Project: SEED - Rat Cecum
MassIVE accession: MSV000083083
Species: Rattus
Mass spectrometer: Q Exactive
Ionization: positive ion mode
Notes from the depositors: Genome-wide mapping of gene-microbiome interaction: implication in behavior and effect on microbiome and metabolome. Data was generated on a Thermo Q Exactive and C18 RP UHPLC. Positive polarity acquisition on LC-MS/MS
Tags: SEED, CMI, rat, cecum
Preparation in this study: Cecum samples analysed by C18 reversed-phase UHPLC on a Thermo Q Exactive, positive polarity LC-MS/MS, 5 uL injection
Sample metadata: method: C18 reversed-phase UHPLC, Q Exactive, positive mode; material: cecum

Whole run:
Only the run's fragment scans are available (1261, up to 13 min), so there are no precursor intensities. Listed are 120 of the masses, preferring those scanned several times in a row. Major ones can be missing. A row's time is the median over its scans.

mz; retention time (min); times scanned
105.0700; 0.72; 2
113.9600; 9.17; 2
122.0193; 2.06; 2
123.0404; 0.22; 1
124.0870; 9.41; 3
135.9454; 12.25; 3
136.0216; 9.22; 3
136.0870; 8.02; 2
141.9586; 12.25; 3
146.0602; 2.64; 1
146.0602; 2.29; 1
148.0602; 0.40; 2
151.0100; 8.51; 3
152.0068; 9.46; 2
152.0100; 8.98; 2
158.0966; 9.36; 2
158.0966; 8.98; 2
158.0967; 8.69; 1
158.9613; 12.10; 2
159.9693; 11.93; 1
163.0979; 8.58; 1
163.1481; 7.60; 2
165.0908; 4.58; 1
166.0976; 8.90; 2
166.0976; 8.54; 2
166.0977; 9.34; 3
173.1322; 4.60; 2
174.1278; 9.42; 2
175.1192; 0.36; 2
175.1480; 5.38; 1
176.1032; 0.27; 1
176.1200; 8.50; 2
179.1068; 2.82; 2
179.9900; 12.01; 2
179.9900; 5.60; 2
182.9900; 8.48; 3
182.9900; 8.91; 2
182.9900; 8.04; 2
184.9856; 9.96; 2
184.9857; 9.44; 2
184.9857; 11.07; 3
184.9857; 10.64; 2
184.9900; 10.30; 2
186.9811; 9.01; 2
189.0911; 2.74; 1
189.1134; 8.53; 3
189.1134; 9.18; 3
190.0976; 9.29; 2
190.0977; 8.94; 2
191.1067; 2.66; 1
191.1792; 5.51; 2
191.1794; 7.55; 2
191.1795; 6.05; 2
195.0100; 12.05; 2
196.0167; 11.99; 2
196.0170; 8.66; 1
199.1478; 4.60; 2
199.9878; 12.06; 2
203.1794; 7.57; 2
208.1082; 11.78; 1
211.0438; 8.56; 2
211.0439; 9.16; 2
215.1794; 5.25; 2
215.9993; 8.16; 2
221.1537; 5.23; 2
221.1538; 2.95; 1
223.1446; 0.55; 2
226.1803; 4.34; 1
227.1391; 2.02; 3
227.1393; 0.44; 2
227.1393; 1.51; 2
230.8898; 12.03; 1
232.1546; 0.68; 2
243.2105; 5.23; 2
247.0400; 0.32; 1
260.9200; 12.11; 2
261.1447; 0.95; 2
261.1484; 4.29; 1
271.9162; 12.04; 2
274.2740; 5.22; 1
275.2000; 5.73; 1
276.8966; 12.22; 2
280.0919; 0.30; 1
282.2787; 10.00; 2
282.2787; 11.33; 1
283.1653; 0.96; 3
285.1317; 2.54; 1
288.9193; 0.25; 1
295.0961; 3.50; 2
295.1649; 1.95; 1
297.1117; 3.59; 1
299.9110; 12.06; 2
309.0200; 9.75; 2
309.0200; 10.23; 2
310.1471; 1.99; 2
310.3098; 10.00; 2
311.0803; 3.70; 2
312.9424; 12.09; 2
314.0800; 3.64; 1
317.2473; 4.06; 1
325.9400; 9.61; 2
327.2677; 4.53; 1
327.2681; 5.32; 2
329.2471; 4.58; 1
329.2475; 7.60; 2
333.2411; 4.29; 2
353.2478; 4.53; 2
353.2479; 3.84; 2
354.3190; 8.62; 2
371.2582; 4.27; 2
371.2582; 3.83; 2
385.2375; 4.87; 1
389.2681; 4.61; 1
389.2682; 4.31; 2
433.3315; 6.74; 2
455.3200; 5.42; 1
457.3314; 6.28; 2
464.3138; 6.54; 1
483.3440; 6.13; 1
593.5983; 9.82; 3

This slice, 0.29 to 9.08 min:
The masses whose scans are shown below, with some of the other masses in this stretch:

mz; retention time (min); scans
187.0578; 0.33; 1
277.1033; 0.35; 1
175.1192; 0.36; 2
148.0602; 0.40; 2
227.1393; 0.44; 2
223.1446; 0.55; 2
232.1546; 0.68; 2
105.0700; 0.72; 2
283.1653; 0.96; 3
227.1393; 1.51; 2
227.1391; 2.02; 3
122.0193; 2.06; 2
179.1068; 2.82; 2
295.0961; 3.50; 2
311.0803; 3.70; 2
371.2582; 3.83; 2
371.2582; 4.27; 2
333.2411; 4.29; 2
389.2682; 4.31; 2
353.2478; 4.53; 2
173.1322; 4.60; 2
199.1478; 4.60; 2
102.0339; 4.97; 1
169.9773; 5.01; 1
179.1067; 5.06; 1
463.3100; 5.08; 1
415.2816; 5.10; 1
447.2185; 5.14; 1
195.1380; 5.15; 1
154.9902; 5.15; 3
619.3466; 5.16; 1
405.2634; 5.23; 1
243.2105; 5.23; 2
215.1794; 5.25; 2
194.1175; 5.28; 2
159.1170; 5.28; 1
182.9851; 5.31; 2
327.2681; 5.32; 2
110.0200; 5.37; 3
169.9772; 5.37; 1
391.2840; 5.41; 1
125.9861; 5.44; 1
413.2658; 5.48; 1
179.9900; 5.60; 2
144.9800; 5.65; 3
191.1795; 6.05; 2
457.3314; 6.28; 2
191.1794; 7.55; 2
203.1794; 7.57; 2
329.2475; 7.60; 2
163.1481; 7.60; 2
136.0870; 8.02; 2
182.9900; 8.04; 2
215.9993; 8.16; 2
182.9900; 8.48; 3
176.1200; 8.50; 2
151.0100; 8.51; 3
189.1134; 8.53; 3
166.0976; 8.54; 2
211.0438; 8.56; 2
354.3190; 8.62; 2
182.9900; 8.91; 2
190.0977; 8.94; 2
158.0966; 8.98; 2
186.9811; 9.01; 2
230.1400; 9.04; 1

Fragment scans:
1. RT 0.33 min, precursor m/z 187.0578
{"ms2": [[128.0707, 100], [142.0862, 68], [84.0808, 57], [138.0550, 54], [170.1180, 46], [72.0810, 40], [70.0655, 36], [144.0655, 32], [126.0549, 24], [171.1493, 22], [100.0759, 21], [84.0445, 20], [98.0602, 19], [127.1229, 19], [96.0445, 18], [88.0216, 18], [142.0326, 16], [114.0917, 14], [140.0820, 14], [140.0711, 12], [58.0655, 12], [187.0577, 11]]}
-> Fragments with one fitting formula: 96.0445 C5H6NO+, 84.0445 C4H6NO+.

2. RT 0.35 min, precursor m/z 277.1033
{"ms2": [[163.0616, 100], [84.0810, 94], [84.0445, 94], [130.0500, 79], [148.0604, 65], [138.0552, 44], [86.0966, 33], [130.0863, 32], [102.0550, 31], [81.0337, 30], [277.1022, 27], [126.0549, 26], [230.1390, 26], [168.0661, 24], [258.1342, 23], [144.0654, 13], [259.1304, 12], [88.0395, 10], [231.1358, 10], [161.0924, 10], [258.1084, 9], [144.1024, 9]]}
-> The ion is C10H17N2O7+.
Fragment ions:
  81.0337 C5H5O+
  84.0445 C4H6NO+
  84.0810 C5H10N+
  86.0966 C5H12N+
  88.0395 C3H6NO2+
  102.0550 C4H8NO2+
  126.0549 C6H8NO2+
  130.0500 C5H8NO3+
  130.0863 C6H12NO2+
  138.0552 C7H8NO2+
  144.0654 C6H10NO3+
  144.1024 C7H14NO2+
  148.0604 C5H10NO4+
  161.0924 C6H13N2O3+
  168.0661 C8H10NO3+
  277.1022 precursor

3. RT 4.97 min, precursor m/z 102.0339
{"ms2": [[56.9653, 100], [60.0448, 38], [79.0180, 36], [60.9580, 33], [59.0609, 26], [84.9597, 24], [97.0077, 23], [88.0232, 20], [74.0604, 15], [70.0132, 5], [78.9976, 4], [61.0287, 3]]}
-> No annotation.

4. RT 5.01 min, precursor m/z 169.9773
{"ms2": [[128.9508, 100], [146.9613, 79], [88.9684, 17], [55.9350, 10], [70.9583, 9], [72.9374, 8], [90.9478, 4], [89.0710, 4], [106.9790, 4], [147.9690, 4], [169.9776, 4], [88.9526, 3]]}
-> Reads as inorganic or metal-containing ion.

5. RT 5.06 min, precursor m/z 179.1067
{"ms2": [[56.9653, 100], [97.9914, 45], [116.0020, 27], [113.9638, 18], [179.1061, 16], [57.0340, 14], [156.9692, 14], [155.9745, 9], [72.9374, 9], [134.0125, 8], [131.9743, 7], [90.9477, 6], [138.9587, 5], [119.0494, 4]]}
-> The ion is C11H15O2+. This scan alone may not settle the call. Some main peaks are unassigned, so the spectrum may be mixed.

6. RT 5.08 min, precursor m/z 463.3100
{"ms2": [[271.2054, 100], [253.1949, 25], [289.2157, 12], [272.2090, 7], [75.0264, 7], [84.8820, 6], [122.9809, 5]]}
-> Candidate ion formulas, none certain: C25H43N4O2S+ 0.09.

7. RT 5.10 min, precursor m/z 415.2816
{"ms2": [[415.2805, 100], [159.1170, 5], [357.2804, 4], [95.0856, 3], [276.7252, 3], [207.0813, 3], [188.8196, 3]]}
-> Ion C24H40NaO4+, likely [M+Na]+ of C24H40O4; structure open.
Structure candidates for C24H40O4 [M+Na]+, most likely first:
  Deoxycholic acid, CC(CCC(=O)O)C1CCC2C3CCC4CC(O)CCC4(C)C3CC(O)C12C: 0.33
  CC(CCC(=O)O)C1CCC2C3C(O)C(O)C4CCCCC4(C)C3CCC12C: 0.04
  other: 0.63
Fragment ions:
  95.0856 C7H11+
  159.1170 C12H15+
  357.2804 C24H37O2+
  415.2805 precursor

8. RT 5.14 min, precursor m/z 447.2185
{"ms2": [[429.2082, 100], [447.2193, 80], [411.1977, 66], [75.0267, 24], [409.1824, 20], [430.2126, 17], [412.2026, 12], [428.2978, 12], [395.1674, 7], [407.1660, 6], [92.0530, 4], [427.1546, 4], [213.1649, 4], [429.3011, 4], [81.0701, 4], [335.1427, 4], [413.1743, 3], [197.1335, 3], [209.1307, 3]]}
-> Precursor loses H2O to 429.2082, 2 H2O to 411.1977.

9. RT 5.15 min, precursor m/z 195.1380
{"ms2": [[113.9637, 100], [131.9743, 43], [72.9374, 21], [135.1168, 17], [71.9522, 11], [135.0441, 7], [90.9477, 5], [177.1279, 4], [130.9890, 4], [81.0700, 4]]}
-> Ion C12H19O2+, likely [M+H]+ of C12H18O2; structure open. Some main peaks are unassigned, so the spectrum may be mixed.

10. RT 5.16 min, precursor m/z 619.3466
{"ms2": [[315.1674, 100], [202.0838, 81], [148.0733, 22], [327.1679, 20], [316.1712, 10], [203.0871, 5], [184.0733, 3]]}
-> [M+Na]+ of C33H48N4O6, probably Stercobilinogen, CCC1C(=O)NC(Cc2[nH]c(Cc3[nH]c(CC4NC(=O)C(C)C4CC)c(C)c3CCC(=O)O)c(CCC(=O)O)c2C)C1C.
Structure candidates for C33H48N4O6 [M+Na]+, most likely first:
  Stercobilinogen, CCC1C(=O)NC(Cc2[nH]c(Cc3[nH]c(CC4NC(=O)C(C)C4CC)c(C)c3CCC(=O)O)c(CCC(=O)O)c2C)C1C: 0.77
  other: 0.23
Fragment ions:
  148.0733 C7H11NNaO+
  202.0838 C10H13NNaO2+

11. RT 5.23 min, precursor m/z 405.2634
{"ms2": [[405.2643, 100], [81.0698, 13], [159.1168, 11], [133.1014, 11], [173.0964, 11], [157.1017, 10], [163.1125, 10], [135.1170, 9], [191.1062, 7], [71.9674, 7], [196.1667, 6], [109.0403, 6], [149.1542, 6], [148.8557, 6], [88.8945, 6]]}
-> Best ion formula, uncertain: C24H37O5+.
Structure candidates for C24H36O5 [M+H]+, most likely first:
  COCC12CCC(OC(C)=O)CC1=CCC1C2CCC2(C)C(OC(C)=O)CCC12: 0.13
  CC(=O)OC1CCC2(C)C(=CC(C)(O)C3C2CCC2(C)C(OC(C)=O)CCC32)C1: 0.09
  CC(=O)OC1C=C2CC(O)CC(C)C2(C)C2CCC3(C)C(OC(C)=O)CCC3C12: 0.07
  other: 0.71
Fragment ions:
  81.0698 C6H9+
  133.1014 C10H13+
  135.1170 C10H15+
  157.1017 C12H13+
  159.1168 C12H15+
  163.1125 C11H15O+
  173.0964 C12H13O+
  191.1062 C12H15O2+
  405.2643 precursor

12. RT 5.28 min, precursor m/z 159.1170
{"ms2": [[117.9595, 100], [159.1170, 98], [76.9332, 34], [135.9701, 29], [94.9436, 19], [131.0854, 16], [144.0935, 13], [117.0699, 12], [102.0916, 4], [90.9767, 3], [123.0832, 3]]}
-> The ion is C12H15+. This scan alone may not settle the call.

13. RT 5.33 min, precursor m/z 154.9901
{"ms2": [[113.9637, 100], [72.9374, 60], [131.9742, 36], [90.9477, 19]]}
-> Reads as inorganic or metal-containing ion.

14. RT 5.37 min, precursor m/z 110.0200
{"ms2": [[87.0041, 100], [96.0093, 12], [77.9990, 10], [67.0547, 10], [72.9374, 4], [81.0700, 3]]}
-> Reads as inorganic or metal-containing ion. This scan alone may not settle the call.

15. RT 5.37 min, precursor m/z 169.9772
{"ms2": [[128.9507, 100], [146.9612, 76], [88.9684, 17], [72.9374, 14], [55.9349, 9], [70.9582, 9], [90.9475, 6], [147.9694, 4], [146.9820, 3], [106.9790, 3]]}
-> Reads as inorganic or metal-containing ion.

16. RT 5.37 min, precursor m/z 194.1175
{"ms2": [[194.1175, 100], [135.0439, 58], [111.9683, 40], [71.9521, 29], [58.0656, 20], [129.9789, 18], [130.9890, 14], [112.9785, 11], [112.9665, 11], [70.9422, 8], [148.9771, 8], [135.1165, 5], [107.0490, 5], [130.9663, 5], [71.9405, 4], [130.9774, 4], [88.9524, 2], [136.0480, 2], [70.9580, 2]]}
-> Ion C11H16NO2+, likely [M]+ of C11H16NO2; structure open.

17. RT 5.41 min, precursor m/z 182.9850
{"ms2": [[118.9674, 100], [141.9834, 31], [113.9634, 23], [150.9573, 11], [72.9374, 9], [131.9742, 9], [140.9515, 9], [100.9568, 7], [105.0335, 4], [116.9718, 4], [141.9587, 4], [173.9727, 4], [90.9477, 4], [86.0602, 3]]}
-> Reads as inorganic or metal-containing ion.

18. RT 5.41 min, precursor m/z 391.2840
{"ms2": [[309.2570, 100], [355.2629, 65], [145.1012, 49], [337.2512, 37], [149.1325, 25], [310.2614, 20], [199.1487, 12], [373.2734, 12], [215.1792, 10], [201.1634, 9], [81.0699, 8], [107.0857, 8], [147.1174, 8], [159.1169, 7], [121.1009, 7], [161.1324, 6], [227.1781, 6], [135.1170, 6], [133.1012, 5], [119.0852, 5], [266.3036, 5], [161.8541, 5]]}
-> Tentative: 12-Ketolithocholic acid (C24H38O4, [M+H]+), CC(CCC(=O)O)C1CCC2C3CCC4CC(O)CCC4(C)C3CC(=O)C12C, or a close isomer. Class: Steroids and steroid derivatives.
Fragment ions:
  81.0699 C6H9+
  107.0857 C8H11+
  119.0852 C9H11+
  121.1009 C9H13+
  133.1012 C10H13+
  135.1170 C10H15+
  145.1012 C11H13+
  147.1174 C11H15+
  149.1325 C11H17+
  159.1169 C12H15+
  161.1324 C12H17+
  199.1487 C15H19+
  201.1634 C15H21+
  215.1792 C16H23+
  309.2570 C23H33+
  337.2512 C24H33O+ (loss of 3 H2O)
  355.2629 C24H35O2+ (loss of 2 H2O)
  373.2734 C24H37O3+ (loss of H2O)

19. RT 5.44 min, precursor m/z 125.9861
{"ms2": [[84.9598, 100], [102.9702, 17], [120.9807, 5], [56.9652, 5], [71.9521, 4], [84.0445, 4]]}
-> Likely calcium adduct ion: CaC3H4NO2+.

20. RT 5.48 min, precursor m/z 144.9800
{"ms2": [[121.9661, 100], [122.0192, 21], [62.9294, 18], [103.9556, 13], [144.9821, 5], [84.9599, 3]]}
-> Reads as inorganic or metal-containing ion.

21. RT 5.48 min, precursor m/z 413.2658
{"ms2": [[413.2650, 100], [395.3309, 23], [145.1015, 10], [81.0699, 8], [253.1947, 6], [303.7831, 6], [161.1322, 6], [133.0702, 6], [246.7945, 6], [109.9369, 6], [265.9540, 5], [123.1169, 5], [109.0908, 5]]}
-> Comes out with scan 18, and the two masses fit one molecule, C24H38O4, as [M+H]+ there and [M+Na]+ here. So this ion is probably C24H38NaO4+.

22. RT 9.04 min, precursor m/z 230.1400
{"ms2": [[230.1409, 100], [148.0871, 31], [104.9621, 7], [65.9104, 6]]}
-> Ion C12H16N5+, likely [M+H]+ of C12H15N5; structure open.
Fragment ions:
  148.0871 C8H10N3+ (loss of C4H6N2)
  230.1409 precursor

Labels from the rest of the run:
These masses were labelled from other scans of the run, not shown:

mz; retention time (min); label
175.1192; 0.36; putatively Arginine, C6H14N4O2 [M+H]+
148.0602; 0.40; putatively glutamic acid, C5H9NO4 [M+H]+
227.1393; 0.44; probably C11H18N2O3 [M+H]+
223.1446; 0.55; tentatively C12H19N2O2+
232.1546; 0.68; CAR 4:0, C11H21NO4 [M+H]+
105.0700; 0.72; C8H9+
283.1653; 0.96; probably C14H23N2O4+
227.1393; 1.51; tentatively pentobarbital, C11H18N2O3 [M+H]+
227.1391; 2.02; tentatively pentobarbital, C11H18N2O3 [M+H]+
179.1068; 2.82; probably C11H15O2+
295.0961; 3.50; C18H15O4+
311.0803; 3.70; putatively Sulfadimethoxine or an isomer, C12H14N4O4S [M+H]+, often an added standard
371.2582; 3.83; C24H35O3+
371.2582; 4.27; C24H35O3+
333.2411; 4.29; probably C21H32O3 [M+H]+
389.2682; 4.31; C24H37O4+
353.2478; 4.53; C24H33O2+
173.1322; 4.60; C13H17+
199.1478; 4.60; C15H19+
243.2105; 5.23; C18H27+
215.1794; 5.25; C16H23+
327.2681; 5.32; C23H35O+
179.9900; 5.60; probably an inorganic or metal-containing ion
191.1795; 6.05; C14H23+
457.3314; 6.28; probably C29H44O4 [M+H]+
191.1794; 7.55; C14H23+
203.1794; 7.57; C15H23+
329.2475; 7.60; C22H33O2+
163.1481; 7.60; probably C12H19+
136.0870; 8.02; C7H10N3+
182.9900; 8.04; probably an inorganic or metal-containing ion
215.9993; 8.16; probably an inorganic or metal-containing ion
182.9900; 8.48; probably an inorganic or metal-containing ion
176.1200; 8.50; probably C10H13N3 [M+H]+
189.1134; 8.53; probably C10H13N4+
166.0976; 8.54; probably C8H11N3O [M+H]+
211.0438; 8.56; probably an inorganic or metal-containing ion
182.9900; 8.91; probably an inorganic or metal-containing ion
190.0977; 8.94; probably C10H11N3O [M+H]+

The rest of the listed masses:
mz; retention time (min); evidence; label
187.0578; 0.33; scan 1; unassigned
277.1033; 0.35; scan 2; C10H17N2O7+
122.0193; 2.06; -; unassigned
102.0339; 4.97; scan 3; unassigned
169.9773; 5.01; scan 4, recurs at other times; probably an inorganic or metal-containing ion (perhaps background, or a peak's tail)
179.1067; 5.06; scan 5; probably C11H15O2+ (the spectrum may be mixed)
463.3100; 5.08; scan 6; unassigned
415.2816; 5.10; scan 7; probably C24H40O4 [M+Na]+
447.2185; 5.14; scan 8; unassigned
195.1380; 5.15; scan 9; probably C12H18O2 [M+H]+ (the spectrum may be mixed)
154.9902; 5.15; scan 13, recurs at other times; probably an inorganic or metal-containing ion (perhaps background, or a peak's tail)
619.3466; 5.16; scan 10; likely Stercobilinogen, C33H48N4O6 [M+Na]+
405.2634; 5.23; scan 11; tentatively C24H37O5+
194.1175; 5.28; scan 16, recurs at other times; probably C11H16NO2 [M]+ (perhaps background, or a peak's tail)
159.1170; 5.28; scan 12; probably C12H15+
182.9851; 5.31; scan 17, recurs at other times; probably an inorganic or metal-containing ion (perhaps background, or a peak's tail)
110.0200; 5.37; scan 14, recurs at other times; probably an inorganic or metal-containing ion (perhaps background, or a peak's tail)
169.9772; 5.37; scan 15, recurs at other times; probably an inorganic or metal-containing ion (perhaps background, or a peak's tail)
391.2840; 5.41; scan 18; tentatively 12-Ketolithocholic acid or an isomer, C24H38O4 [M+H]+
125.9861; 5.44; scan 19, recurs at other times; probably a calcium adduct ion (perhaps background, or a peak's tail)
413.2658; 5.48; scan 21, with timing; probably [M+Na]+ of the molecule that gives 391.2840 (tentatively 12-Ketolithocholic acid or an isomer)
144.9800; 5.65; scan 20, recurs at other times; probably an inorganic or metal-containing ion (perhaps background, or a peak's tail)
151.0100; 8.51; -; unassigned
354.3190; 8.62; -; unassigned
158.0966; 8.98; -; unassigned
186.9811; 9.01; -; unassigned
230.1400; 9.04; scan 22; probably C12H15N5 [M+H]+

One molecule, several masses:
- At 5.41 min, 2 masses probably come from one molecule, tentatively 12-Ketolithocholic acid or an isomer (C24H38O4): 391.2840 [M+H]+ and 413.2658 [M+Na]+.